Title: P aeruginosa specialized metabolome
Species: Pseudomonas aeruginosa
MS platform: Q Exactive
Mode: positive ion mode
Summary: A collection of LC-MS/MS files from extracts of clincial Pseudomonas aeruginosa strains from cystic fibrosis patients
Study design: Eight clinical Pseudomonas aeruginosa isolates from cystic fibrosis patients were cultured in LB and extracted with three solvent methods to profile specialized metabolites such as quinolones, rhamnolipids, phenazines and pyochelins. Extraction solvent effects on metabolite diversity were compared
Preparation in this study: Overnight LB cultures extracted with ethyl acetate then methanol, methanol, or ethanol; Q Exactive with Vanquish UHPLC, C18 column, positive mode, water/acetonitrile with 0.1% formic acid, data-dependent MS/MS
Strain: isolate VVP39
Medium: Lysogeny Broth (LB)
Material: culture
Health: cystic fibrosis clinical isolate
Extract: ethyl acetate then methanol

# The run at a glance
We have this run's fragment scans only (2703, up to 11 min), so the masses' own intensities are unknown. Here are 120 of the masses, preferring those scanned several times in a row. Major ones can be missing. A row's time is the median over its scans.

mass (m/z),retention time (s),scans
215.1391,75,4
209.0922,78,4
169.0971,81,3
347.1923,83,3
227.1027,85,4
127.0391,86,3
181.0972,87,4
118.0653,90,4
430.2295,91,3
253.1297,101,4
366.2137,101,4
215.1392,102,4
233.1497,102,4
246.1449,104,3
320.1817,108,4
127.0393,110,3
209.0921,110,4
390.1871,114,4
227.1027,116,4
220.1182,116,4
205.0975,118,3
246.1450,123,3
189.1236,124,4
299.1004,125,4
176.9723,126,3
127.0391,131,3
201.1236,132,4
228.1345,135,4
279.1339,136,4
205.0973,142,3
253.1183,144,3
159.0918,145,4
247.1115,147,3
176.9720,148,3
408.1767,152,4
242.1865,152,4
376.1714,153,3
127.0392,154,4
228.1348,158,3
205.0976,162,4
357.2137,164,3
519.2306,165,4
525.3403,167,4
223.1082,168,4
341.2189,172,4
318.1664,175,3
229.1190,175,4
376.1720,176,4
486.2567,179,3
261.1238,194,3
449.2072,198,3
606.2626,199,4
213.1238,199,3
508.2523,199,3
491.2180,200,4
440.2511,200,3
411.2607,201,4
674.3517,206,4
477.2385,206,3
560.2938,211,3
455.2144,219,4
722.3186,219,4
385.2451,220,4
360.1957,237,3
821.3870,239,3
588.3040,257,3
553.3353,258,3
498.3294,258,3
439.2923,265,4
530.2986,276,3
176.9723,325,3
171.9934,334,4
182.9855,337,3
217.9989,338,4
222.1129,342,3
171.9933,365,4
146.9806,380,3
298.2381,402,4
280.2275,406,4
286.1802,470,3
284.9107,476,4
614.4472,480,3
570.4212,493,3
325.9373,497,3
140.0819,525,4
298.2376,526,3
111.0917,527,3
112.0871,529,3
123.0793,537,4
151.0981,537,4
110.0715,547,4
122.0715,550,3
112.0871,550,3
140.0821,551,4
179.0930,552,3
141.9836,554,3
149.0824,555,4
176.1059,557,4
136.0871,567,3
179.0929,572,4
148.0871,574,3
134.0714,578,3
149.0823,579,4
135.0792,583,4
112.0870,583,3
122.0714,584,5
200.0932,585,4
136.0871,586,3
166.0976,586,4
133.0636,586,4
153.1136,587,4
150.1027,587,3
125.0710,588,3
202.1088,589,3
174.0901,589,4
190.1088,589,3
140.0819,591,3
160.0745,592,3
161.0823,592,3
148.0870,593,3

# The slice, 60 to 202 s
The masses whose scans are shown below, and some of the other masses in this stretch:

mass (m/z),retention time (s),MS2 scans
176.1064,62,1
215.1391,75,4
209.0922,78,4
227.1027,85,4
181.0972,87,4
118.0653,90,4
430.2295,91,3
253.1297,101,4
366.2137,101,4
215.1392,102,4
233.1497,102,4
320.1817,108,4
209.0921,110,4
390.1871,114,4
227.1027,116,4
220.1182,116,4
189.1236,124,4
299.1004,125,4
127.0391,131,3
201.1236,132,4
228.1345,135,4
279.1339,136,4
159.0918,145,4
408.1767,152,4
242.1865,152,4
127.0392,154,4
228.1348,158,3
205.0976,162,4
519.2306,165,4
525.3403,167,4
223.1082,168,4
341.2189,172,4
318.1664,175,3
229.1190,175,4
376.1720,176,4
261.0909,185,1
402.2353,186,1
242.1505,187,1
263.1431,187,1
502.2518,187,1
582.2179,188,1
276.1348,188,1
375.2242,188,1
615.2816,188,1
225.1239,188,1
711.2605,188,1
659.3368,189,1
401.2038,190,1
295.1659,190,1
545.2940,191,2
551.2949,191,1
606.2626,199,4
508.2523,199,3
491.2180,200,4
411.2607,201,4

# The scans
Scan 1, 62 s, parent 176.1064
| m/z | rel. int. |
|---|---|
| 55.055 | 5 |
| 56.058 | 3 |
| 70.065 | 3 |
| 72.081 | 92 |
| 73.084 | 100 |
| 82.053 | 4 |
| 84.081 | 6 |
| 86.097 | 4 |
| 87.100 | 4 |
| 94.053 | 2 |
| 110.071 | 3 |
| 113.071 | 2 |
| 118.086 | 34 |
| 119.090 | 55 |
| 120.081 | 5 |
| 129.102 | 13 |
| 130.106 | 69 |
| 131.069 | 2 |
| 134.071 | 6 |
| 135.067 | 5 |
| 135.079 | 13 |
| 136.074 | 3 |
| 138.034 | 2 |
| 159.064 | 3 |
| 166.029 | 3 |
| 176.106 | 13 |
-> Best ion formula, uncertain: C11H14NO+. This scan alone may not settle the call. Some main peaks are unassigned, so the spectrum may be mixed.

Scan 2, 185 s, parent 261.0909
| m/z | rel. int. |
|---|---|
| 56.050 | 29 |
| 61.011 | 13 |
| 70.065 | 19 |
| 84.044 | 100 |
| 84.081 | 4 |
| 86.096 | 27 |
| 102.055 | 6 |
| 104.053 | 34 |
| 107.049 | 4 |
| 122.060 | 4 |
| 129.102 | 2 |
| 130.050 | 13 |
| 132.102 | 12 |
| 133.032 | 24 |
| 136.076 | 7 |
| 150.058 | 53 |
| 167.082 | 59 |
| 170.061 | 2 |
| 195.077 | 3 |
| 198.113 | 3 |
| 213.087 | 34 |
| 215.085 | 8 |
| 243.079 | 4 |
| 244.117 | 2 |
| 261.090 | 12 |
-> Level 3: C10H16N2O4S | [M+H]+ | PyroGlu-Met or isomer | CSCCC(NC(=O)C1CCC(=O)N1)C(=O)O.
Assigned peaks:
84.044 = C4H6NO+ (loss of C6H11NO3S)
84.081 = C5H10N+ (loss of C5H7NO4S)
86.096 = C5H12N+ (loss of C5H5NO4S)
102.055 = C4H8NO2+ (loss of C6H9NO2S)
104.053 = C4H10NS+ (loss of C6H7NO4)
122.060 = C7H8NO+ (loss of C3H9NO3S)
129.102 = C6H13N2O+ (loss of C4H4O3S)
130.050 = C5H8NO3+ (loss of C5H9NOS)
132.102 = C6H14NO2+ (loss of C4H3NO2S)
133.032 = C5H9O2S+ (loss of C5H8N2O2)
150.058 = C5H12NO2S+ (loss of C5H5NO2)
167.082 = C8H11N2O2+ (loss of C2H6O2S)
195.077 = C9H11N2O3+
198.113 = C10H16NO3+ (loss of HNOS)
213.087 = C9H13N2O4+ (loss of CH4S)
215.085 = C9H15N2O2S+ (loss of CH2O2)
243.079 = C10H15N2O3S+ (loss of H2O)
261.090 = precursor

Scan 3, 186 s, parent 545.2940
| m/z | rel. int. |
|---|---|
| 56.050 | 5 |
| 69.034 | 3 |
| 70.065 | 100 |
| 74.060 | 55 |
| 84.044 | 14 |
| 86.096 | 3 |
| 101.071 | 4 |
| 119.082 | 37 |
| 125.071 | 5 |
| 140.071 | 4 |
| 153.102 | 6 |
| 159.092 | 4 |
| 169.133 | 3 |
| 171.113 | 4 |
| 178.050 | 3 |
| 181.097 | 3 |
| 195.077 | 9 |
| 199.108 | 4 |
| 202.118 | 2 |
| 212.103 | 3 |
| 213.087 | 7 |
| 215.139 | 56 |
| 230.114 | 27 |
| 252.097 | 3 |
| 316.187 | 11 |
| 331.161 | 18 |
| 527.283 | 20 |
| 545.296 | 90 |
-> Ion C23H41N6O9+, likely [M+H]+ of C23H40N6O9; structure open. Estimated probability 0.96.
Assigned peaks:
56.050 = C3H6N+
70.065 = C4H8N+
74.060 = C3H8NO+
84.044 = C4H6NO+
101.071 = C4H9N2O+
119.082 = C4H11N2O2+
125.071 = C6H9N2O+
153.102 = C8H13N2O+
171.113 = C8H15N2O2+
195.077 = C9H11N2O3+
213.087 = C9H13N2O4+
215.139 = C10H19N2O3+
230.114 = C9H16N3O4+
316.187 = C14H26N3O5+
331.161 = C13H23N4O6+
527.283 = C23H39N6O8+ (loss of H2O)
545.296 = precursor

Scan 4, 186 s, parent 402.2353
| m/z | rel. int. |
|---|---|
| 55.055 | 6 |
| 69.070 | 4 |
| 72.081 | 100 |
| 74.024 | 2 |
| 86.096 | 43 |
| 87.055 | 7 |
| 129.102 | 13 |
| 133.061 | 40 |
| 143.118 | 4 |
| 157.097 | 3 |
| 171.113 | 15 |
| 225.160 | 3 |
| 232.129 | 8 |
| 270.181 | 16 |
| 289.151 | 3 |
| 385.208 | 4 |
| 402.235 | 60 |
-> Ion C17H32N5O6+, likely [M+H]+ of C17H31N5O6; structure open. Estimated probability 1.00. Likely class: Polypeptides.
Assigned peaks:
55.055 = C4H7+
72.081 = C4H10N+
86.096 = C5H12N+
87.055 = C3H7N2O+
129.102 = C6H13N2O+
133.061 = C4H9N2O3+
171.113 = C8H15N2O2+
232.129 = C9H18N3O4+ (loss of C8H14N2O2)
270.181 = C13H24N3O3+ (loss of C4H8N2O3)
402.235 = precursor
Ranked candidates for C17H31N5O6 [M+H]+:
10% CCC(C)C(N)C(=O)NCC(=O)NC(C(=O)NC(CC(N)=O)C(=O)O)C(C)C (in silico)
6% CC(C)CC(N)C(=O)NCC(=O)NC(C(=O)NC(CC(N)=O)C(=O)O)C(C)C (in silico)
84% not listed

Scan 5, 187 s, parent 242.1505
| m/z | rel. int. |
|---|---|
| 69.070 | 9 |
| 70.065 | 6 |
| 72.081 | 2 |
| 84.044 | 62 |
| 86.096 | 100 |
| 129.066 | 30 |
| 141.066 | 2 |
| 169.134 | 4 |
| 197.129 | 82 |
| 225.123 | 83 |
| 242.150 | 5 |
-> Ion formula C11H20N3O3+; adduct and structure open. Estimated probability 1.00. Likely class: Carboxylic acids and derivatives.
Assigned peaks:
69.070 = C5H9+ (loss of C6H11N3O3)
70.065 = C4H8N+ (loss of C7H12N2O3)
84.044 = C4H6NO+ (loss of C7H14N2O2)
86.096 = C5H12N+ (loss of C6H8N2O3)
129.066 = C5H9N2O2+ (loss of C6H11NO)
169.134 = C9H17N2O+ (loss of C2H3NO2)
197.129 = C10H17N2O2+ (loss of CH3NO)
225.123 = C11H17N2O3+ (loss of NH3)
242.150 = precursor

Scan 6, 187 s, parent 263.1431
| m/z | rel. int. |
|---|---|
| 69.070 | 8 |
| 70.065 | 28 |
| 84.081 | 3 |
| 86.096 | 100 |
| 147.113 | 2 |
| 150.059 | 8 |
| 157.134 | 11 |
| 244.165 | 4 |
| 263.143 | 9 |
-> Ion formula C11H23N2O3S+; adduct and structure open. Estimated probability 0.95.
Assigned peaks:
69.070 = C5H9+ (loss of C6H14N2O3S)
70.065 = C4H8N+ (loss of C7H15NO3S)
86.096 = C5H12N+ (loss of C6H11NO3S)
150.059 = C5H12NO2S+ (loss of C6H11NO)
157.134 = C8H17N2O+ (loss of C3H6O2S)
263.143 = precursor

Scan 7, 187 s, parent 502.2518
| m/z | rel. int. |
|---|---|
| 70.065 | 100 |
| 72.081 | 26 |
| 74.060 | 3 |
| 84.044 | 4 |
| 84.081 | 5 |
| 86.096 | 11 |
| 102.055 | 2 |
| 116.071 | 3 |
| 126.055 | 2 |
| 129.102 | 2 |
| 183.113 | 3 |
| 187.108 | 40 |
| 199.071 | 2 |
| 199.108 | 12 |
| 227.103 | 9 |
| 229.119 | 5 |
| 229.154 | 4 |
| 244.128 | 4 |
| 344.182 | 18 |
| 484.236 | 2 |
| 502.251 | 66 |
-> Ion C21H36N5O9+, likely [M+H]+ of C21H35N5O9; structure open. Estimated probability 0.92.
Assigned peaks:
70.065 = C4H8N+
72.081 = C4H10N+
84.044 = C4H6NO+
84.081 = C5H10N+
86.096 = C5H12N+
187.108 = C8H15N2O3+
199.108 = C9H15N2O3+
227.103 = C10H15N2O4+
229.119 = C10H17N2O4+
229.154 = C11H21N2O3+
344.182 = C15H26N3O6+ (loss of C6H10N2O3)
502.251 = precursor

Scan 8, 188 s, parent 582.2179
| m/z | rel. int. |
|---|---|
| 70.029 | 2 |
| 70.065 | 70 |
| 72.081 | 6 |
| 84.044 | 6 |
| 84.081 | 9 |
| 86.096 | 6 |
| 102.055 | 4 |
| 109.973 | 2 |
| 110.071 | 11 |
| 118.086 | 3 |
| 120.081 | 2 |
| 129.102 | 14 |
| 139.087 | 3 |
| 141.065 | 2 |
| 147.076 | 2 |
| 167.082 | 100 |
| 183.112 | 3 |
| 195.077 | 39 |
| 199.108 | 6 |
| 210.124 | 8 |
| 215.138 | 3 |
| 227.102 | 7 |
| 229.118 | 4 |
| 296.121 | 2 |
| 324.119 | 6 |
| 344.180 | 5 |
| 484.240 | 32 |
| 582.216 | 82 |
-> Ion C21H37N5O12P+, likely [M+H]+ of C21H36N5O12P; structure open. Estimated probability 0.96.
Assigned peaks:
70.065 = C4H8N+
72.081 = C4H10N+
84.044 = C4H6NO+
84.081 = C5H10N+
86.096 = C5H12N+
102.055 = C4H8NO2+
110.071 = C5H8N3+
129.102 = C6H13N2O+
167.082 = C8H11N2O2+
195.077 = C9H11N2O3+
199.108 = C9H15N2O3+
210.124 = C10H16N3O2+
227.102 = C10H15N2O4+
229.118 = C10H17N2O4+
324.119 = C14H18N3O6+
344.180 = C15H26N3O6+
484.240 = C21H34N5O8+ (loss of H3PO4)
582.216 = precursor

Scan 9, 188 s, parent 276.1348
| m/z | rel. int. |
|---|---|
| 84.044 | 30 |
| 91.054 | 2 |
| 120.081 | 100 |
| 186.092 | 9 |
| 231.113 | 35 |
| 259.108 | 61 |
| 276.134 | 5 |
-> Ion formula C14H18N3O3+; adduct and structure open. Estimated probability 1.00.
Assigned peaks:
84.044 = C4H6NO+ (loss of C10H12N2O2)
120.081 = C8H10N+ (loss of C6H8N2O3)
186.092 = C12H12NO+ (loss of C2H6N2O2)
231.113 = C13H15N2O2+ (loss of CH3NO)
259.108 = C14H15N2O3+ (loss of NH3)
276.134 = precursor

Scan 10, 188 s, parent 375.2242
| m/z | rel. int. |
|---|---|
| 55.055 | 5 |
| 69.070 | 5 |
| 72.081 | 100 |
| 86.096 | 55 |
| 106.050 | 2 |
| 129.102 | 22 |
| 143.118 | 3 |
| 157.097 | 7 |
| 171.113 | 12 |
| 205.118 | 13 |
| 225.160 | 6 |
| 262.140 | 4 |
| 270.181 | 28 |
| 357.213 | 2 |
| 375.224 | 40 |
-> Ion formula C16H31N4O6+; adduct and structure open. Estimated probability 0.90.
Assigned peaks:
55.055 = C4H7+
69.070 = C5H9+
72.081 = C4H10N+
86.096 = C5H12N+
129.102 = C6H13N2O+
157.097 = C7H13N2O2+
171.113 = C8H15N2O2+
205.118 = C8H17N2O4+ (loss of C8H14N2O2)
225.160 = C12H21N2O2+ (loss of C4H10N2O4)
270.181 = C13H24N3O3+ (loss of C3H7NO3)
375.224 = precursor

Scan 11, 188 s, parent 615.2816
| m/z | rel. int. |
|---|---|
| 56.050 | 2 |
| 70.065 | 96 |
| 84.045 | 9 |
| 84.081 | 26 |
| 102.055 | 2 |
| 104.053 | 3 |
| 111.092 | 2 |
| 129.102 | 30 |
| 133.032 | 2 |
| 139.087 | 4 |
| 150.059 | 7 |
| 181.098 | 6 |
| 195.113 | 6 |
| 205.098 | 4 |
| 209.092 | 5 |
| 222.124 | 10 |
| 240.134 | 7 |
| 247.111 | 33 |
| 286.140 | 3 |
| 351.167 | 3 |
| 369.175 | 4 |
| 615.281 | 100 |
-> Ion C26H43N6O9S+, likely [M+H]+ of C26H42N6O9S; structure open. Estimated probability 0.97.
Assigned peaks:
70.065 = C4H8N+
84.045 = C4H6NO+
84.081 = C5H10N+
129.102 = C6H13N2O+
139.087 = C7H11N2O+
150.059 = C5H12NO2S+
181.098 = C9H13N2O2+
195.113 = C10H15N2O2+
209.092 = C10H13N2O3+
222.124 = C11H16N3O2+
240.134 = C11H18N3O3+
615.281 = precursor
Ranked candidates for C26H42N6O9S [M+H]+:
21% CSCCC(NC(=O)C1CCCN1C(=O)C(CCC(=O)O)NC(=O)C(CCCCN)NC(=O)C1CCC(=O)N1)C(=O)O (in silico)
79% not listed

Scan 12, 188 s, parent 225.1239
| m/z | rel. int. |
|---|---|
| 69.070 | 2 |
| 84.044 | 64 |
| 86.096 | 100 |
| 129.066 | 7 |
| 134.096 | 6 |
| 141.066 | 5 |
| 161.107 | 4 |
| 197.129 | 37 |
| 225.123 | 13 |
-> Ion formula C11H17N2O3+; adduct and structure open. Estimated probability 1.00.
Assigned peaks:
84.044 = C4H6NO+ (loss of C7H11NO2)
86.096 = C5H12N+ (loss of C6H5NO3)
129.066 = C5H9N2O2+ (loss of C6H8O)
134.096 = C9H12N+ (loss of C2H5NO3)
141.066 = C6H9N2O2+ (loss of C5H8O)
197.129 = C10H17N2O2+ (loss of CO)
225.123 = precursor

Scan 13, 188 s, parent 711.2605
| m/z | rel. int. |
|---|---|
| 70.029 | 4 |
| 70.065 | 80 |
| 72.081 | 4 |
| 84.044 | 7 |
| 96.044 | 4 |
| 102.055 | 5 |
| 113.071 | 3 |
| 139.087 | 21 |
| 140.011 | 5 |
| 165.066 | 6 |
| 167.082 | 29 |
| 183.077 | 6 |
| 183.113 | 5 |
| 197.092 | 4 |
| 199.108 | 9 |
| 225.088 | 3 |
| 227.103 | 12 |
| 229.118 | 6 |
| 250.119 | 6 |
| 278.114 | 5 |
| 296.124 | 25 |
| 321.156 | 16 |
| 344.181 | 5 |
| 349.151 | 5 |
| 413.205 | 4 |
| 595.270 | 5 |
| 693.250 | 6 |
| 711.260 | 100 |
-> Formula only (level 4): C24H46N4O18S, [M+H]+.
Assigned peaks:
70.029 = C3H4NO+
70.065 = C4H8N+
72.081 = C4H10N+
84.044 = C4H6NO+
96.044 = C5H6NO+
102.055 = C4H8NO2+
113.071 = C5H9N2O+
139.087 = C7H11N2O+
165.066 = C8H9N2O2+
167.082 = C8H11N2O2+
183.077 = C8H11N2O3+
183.113 = C9H15N2O2+
197.092 = C9H13N2O3+
199.108 = C9H15N2O3+
225.088 = C10H13N2O4+
227.103 = C10H15N2O4+
229.118 = C10H17N2O4+
250.119 = C12H16N3O3+
278.114 = C13H16N3O4+
296.124 = C13H18N3O5+
344.181 = C15H26N3O6+
349.151 = C16H21N4O5+
413.205 = C15H33N4O7S+
693.250 = C24H45N4O17S+ (loss of H2O)
711.260 = precursor

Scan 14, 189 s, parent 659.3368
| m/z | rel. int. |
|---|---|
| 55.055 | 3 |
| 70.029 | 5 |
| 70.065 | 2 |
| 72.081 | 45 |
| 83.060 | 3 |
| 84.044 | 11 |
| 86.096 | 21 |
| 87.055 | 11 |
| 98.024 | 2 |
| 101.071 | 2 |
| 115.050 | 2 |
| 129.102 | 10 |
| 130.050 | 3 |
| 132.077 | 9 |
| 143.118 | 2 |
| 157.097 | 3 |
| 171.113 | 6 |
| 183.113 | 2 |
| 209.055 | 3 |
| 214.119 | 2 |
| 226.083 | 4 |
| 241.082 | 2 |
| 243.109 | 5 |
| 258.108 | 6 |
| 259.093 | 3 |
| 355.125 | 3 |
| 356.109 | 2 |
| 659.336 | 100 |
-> Ion C27H47N8O11+, likely [M+H]+ of C27H46N8O11; structure open. Estimated probability 0.92.
Assigned peaks:
55.055 = C4H7+
70.029 = C3H4NO+
70.065 = C4H8N+
72.081 = C4H10N+
83.060 = C4H7N2+
84.044 = C4H6NO+
86.096 = C5H12N+
87.055 = C3H7N2O+
98.024 = C4H4NO2+
101.071 = C4H9N2O+
115.050 = C4H7N2O2+
129.102 = C6H13N2O+
130.050 = C5H8NO3+
132.077 = C4H10N3O2+
143.118 = C7H15N2O+
157.097 = C7H13N2O2+
171.113 = C8H15N2O2+
183.113 = C9H15N2O2+
209.055 = C9H9N2O4+
214.119 = C9H16N3O3+
241.082 = C10H13N2O5+
258.108 = C10H16N3O5+
259.093 = C10H15N2O6+
659.336 = precursor

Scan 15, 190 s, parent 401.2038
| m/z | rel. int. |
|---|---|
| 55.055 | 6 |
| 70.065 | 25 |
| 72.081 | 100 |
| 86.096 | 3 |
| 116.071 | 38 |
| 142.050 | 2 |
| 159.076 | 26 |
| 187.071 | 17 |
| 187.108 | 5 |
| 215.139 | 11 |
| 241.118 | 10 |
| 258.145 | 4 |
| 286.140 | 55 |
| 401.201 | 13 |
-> Ion C17H29N4O7+, likely [M+H]+ of C17H28N4O7; structure open. Estimated probability 0.99.
Assigned peaks:
55.055 = C4H7+
70.065 = C4H8N+
72.081 = C4H10N+
116.071 = C5H10NO2+
159.076 = C6H11N2O3+
187.071 = C7H11N2O4+
187.108 = C8H15N2O3+
215.139 = C10H19N2O3+ (loss of C7H10N2O4)
241.118 = C11H17N2O4+ (loss of C6H12N2O3)
286.140 = C12H20N3O5+ (loss of C5H9NO2)
401.201 = precursor

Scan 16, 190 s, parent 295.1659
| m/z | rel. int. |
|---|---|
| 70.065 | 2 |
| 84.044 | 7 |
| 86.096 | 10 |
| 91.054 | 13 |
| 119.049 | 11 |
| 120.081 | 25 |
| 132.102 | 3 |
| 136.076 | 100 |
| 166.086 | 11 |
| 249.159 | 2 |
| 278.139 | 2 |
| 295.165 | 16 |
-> Putatively H-Tyr-Leu-OH (C15H22N2O4, [M+H]+): CC(C)CC(NC(=O)C(N)Cc1ccc(O)cc1)C(=O)O Isomers are not excluded.
Assigned peaks:
70.065 = C4H8N+
84.044 = C4H6NO+
86.096 = C5H12N+
91.054 = C7H7+
119.049 = C8H7O+ (loss of C7H16N2O3)
120.081 = C8H10N+ (loss of C7H13NO4)
132.102 = C6H14NO2+ (loss of C9H9NO2)
136.076 = C8H10NO+ (loss of C7H13NO3)
166.086 = C9H12NO2+ (loss of C6H11NO2)
249.159 = C14H21N2O2+ (loss of CH2O2)
278.139 = C15H20NO4+ (loss of NH3)
295.165 = precursor

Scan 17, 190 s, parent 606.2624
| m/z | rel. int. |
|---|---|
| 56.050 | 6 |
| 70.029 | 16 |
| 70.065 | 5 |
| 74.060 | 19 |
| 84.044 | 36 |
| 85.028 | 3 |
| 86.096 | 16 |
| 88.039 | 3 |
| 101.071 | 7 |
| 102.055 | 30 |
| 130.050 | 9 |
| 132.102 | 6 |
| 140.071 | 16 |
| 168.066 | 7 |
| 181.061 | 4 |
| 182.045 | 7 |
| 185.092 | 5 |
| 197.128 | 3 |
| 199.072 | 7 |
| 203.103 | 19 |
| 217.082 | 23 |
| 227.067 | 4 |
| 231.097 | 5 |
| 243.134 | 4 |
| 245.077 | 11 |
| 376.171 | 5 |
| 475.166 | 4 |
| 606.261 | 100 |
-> Ion C24H40N5O13+, likely [M+H]+ of C24H39N5O13; structure open. Estimated probability 0.93.
Assigned peaks:
56.050 = C3H6N+
70.029 = C3H4NO+
70.065 = C4H8N+
74.060 = C3H8NO+
84.044 = C4H6NO+
85.028 = C4H5O2+
86.096 = C5H12N+
88.039 = C3H6NO2+
101.071 = C4H9N2O+
102.055 = C4H8NO2+
130.050 = C5H8NO3+
132.102 = C6H14NO2+
140.071 = C7H10NO2+
168.066 = C8H10NO3+
181.061 = C8H9N2O3+
182.045 = C8H8NO4+
185.092 = C8H13N2O3+
197.128 = C10H17N2O2+
199.072 = C8H11N2O4+
203.103 = C8H15N2O4+
217.082 = C8H13N2O5+
227.067 = C9H11N2O5+
231.097 = C9H15N2O5+
243.134 = C11H19N2O4+
245.077 = C9H13N2O6+
376.171 = C15H26N3O8+
475.166 = C18H27N4O11+ (loss of C6H13NO2)
606.261 = precursor

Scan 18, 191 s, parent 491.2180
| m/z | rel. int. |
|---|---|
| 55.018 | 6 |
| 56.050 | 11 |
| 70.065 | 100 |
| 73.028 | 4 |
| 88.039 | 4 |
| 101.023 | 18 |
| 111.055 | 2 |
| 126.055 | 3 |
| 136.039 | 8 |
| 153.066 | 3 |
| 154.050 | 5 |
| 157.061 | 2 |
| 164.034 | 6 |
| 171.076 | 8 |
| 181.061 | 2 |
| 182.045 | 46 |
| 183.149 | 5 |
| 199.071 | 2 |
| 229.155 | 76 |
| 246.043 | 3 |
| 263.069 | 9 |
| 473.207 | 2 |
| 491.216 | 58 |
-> Ion formula C20H35N4O8S+; adduct and structure open. Estimated probability 1.00.
Assigned peaks:
55.018 = C3H3O+
56.050 = C3H6N+
70.065 = C4H8N+
88.039 = C3H6NO2+
101.023 = C4H5O3+
136.039 = C7H6NO2+
154.050 = C7H8NO3+
164.034 = C8H6NO3+
171.076 = C7H11N2O3+
182.045 = C8H8NO4+
183.149 = C10H19N2O+
229.155 = C11H21N2O3+
491.216 = precursor

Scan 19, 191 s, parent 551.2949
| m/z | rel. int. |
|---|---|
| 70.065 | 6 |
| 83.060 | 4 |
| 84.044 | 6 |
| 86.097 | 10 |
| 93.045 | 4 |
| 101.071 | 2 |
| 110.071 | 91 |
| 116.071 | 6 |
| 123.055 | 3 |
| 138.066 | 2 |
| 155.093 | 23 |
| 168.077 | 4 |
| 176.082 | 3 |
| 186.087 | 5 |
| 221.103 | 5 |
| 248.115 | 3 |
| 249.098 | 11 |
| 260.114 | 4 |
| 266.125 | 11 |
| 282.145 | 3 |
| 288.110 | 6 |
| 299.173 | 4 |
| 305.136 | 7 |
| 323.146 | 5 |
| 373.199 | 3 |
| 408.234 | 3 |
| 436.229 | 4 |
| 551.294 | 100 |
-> Ion C24H39N8O7+, likely [M+H]+ of C24H38N8O7; structure open. Estimated probability 0.97.
Assigned peaks:
70.065 = C4H8N+
83.060 = C4H7N2+
84.044 = C4H6NO+
86.097 = C5H12N+
93.045 = C5H5N2+
110.071 = C5H8N3+
116.071 = C5H10NO2+
155.093 = C6H11N4O+
168.077 = C7H10N3O2+
186.087 = C7H12N3O3+
221.103 = C10H13N4O2+
249.098 = C11H13N4O3+
288.110 = C13H14N5O3+
323.146 = C13H19N6O4+
436.229 = C19H30N7O5+ (loss of C5H9NO2)
551.294 = precursor
Ranked candidates for C24H38N8O7 [M+H]+:
7% CCC(C)C(NC(=O)CNC(=O)C(CCC(N)=O)NC(=O)C(N)Cc1cnc[nH]1)C(=O)N1CCCC1C(=O)O (in silico)
5% CC(C)CC(NC(=O)CNC(=O)C(CCC(N)=O)NC(=O)C(N)Cc1cnc[nH]1)C(=O)N1CCCC1C(=O)O (in silico)
88% not listed

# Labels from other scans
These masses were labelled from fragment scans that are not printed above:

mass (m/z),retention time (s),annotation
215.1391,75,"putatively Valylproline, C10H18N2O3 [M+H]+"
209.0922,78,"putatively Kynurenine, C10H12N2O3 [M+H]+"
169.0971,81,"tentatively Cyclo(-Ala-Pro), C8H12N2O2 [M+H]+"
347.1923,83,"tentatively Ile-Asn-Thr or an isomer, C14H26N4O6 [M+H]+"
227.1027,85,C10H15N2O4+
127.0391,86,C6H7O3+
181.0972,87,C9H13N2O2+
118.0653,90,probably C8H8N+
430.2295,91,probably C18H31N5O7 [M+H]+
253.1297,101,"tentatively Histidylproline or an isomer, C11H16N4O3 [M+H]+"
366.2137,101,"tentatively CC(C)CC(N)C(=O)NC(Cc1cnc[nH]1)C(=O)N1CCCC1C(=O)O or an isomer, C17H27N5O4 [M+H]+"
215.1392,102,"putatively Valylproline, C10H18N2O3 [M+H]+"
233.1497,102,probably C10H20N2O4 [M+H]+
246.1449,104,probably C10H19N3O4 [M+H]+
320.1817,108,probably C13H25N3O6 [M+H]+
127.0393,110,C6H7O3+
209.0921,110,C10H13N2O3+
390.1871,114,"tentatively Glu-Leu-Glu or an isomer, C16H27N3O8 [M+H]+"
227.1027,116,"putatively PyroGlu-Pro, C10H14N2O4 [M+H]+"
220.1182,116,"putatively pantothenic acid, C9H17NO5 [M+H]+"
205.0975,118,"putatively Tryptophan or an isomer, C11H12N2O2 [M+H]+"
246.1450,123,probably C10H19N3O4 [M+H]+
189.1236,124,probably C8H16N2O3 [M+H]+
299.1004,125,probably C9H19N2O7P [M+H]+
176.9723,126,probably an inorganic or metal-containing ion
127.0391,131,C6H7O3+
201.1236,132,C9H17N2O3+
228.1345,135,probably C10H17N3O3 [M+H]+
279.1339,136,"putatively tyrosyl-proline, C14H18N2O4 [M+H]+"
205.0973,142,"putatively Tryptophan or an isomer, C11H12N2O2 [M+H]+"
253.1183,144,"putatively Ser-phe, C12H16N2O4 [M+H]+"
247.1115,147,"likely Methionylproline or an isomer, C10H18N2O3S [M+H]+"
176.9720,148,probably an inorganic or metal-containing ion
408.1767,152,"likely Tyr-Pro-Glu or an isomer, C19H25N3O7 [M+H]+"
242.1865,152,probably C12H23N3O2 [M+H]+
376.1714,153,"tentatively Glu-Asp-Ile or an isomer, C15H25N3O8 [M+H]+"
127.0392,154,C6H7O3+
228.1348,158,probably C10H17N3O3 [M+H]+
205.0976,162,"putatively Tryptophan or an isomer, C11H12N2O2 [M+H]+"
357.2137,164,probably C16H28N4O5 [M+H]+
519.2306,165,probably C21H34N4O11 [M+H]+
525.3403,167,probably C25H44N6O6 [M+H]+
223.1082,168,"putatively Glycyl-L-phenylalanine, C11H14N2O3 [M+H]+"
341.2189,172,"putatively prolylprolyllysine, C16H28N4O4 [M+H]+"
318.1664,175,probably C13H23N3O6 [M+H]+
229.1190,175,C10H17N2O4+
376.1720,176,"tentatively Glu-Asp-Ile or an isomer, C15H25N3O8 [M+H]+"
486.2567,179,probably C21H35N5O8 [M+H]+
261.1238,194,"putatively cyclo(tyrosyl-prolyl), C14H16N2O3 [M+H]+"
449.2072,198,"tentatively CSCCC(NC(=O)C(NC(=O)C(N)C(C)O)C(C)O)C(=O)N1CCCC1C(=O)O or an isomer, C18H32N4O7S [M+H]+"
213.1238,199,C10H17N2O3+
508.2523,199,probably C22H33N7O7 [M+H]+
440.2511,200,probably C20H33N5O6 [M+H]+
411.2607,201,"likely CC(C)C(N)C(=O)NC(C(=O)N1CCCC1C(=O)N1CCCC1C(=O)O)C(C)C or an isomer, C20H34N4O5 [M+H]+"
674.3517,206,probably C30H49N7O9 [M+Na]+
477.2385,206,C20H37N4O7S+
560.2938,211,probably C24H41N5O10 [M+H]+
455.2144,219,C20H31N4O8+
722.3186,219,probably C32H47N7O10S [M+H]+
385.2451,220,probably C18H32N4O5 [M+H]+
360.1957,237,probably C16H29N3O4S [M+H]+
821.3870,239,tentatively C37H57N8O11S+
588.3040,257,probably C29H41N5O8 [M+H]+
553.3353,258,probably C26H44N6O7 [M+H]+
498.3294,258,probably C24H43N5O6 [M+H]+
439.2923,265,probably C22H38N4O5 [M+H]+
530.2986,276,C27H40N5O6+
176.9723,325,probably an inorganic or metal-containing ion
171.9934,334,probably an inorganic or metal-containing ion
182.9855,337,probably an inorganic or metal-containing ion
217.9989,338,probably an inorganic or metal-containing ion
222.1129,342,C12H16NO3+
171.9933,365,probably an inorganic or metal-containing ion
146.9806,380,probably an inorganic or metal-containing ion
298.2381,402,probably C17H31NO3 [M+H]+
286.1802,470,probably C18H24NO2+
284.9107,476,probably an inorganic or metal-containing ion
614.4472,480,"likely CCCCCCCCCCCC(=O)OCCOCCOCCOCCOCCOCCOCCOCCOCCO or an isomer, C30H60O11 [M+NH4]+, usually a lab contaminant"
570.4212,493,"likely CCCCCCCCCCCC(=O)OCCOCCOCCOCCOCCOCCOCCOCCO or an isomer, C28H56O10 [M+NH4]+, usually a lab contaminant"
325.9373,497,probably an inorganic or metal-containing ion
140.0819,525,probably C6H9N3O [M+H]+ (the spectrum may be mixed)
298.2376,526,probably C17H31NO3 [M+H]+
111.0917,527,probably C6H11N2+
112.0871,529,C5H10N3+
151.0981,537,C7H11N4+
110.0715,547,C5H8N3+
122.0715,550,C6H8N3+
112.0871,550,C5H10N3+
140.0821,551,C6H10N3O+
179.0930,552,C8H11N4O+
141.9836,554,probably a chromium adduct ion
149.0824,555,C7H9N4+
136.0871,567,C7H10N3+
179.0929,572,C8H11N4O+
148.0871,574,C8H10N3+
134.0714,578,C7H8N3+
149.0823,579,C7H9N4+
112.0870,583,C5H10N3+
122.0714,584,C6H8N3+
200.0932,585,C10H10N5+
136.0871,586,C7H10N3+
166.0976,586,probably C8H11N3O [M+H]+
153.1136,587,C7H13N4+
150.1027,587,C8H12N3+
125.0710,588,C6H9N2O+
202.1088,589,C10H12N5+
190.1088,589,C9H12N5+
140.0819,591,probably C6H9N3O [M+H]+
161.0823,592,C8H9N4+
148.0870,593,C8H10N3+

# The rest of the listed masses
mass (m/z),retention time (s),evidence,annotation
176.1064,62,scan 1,tentatively C11H14NO+ (the spectrum may be mixed)
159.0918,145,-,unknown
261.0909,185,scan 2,"tentatively PyroGlu-Met or an isomer, C10H16N2O4S [M+H]+"
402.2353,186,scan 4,probably C17H31N5O6 [M+H]+
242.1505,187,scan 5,C11H20N3O3+
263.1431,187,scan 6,C11H23N2O3S+
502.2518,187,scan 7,probably C21H35N5O9 [M+H]+
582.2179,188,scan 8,probably C21H36N5O12P [M+H]+
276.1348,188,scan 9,C14H18N3O3+
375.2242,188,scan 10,C16H31N4O6+
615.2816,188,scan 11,probably C26H42N6O9S [M+H]+
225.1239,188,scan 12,C11H17N2O3+
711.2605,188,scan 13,probably C24H46N4O18S [M+H]+
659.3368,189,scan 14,probably C27H46N8O11 [M+H]+
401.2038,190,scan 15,probably C17H28N4O7 [M+H]+
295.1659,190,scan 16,"putatively H-Tyr-Leu-OH or an isomer, C15H22N2O4 [M+H]+"
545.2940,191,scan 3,probably C23H40N6O9 [M+H]+
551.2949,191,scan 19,probably C24H38N8O7 [M+H]+
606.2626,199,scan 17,probably C24H39N5O13 [M+H]+
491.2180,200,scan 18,C20H35N4O8S+
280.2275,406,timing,probably [M+H-H2O]+ of the molecule that gives 298.2381 (C17H31NO3)
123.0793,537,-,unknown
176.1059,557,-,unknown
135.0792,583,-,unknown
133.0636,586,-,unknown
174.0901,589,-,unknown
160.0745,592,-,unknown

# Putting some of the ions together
- At 402 s, 2 masses probably come from one molecule, C17H31NO3: 298.2381 [M+H]+ and 280.2275 [M+H-H2O]+.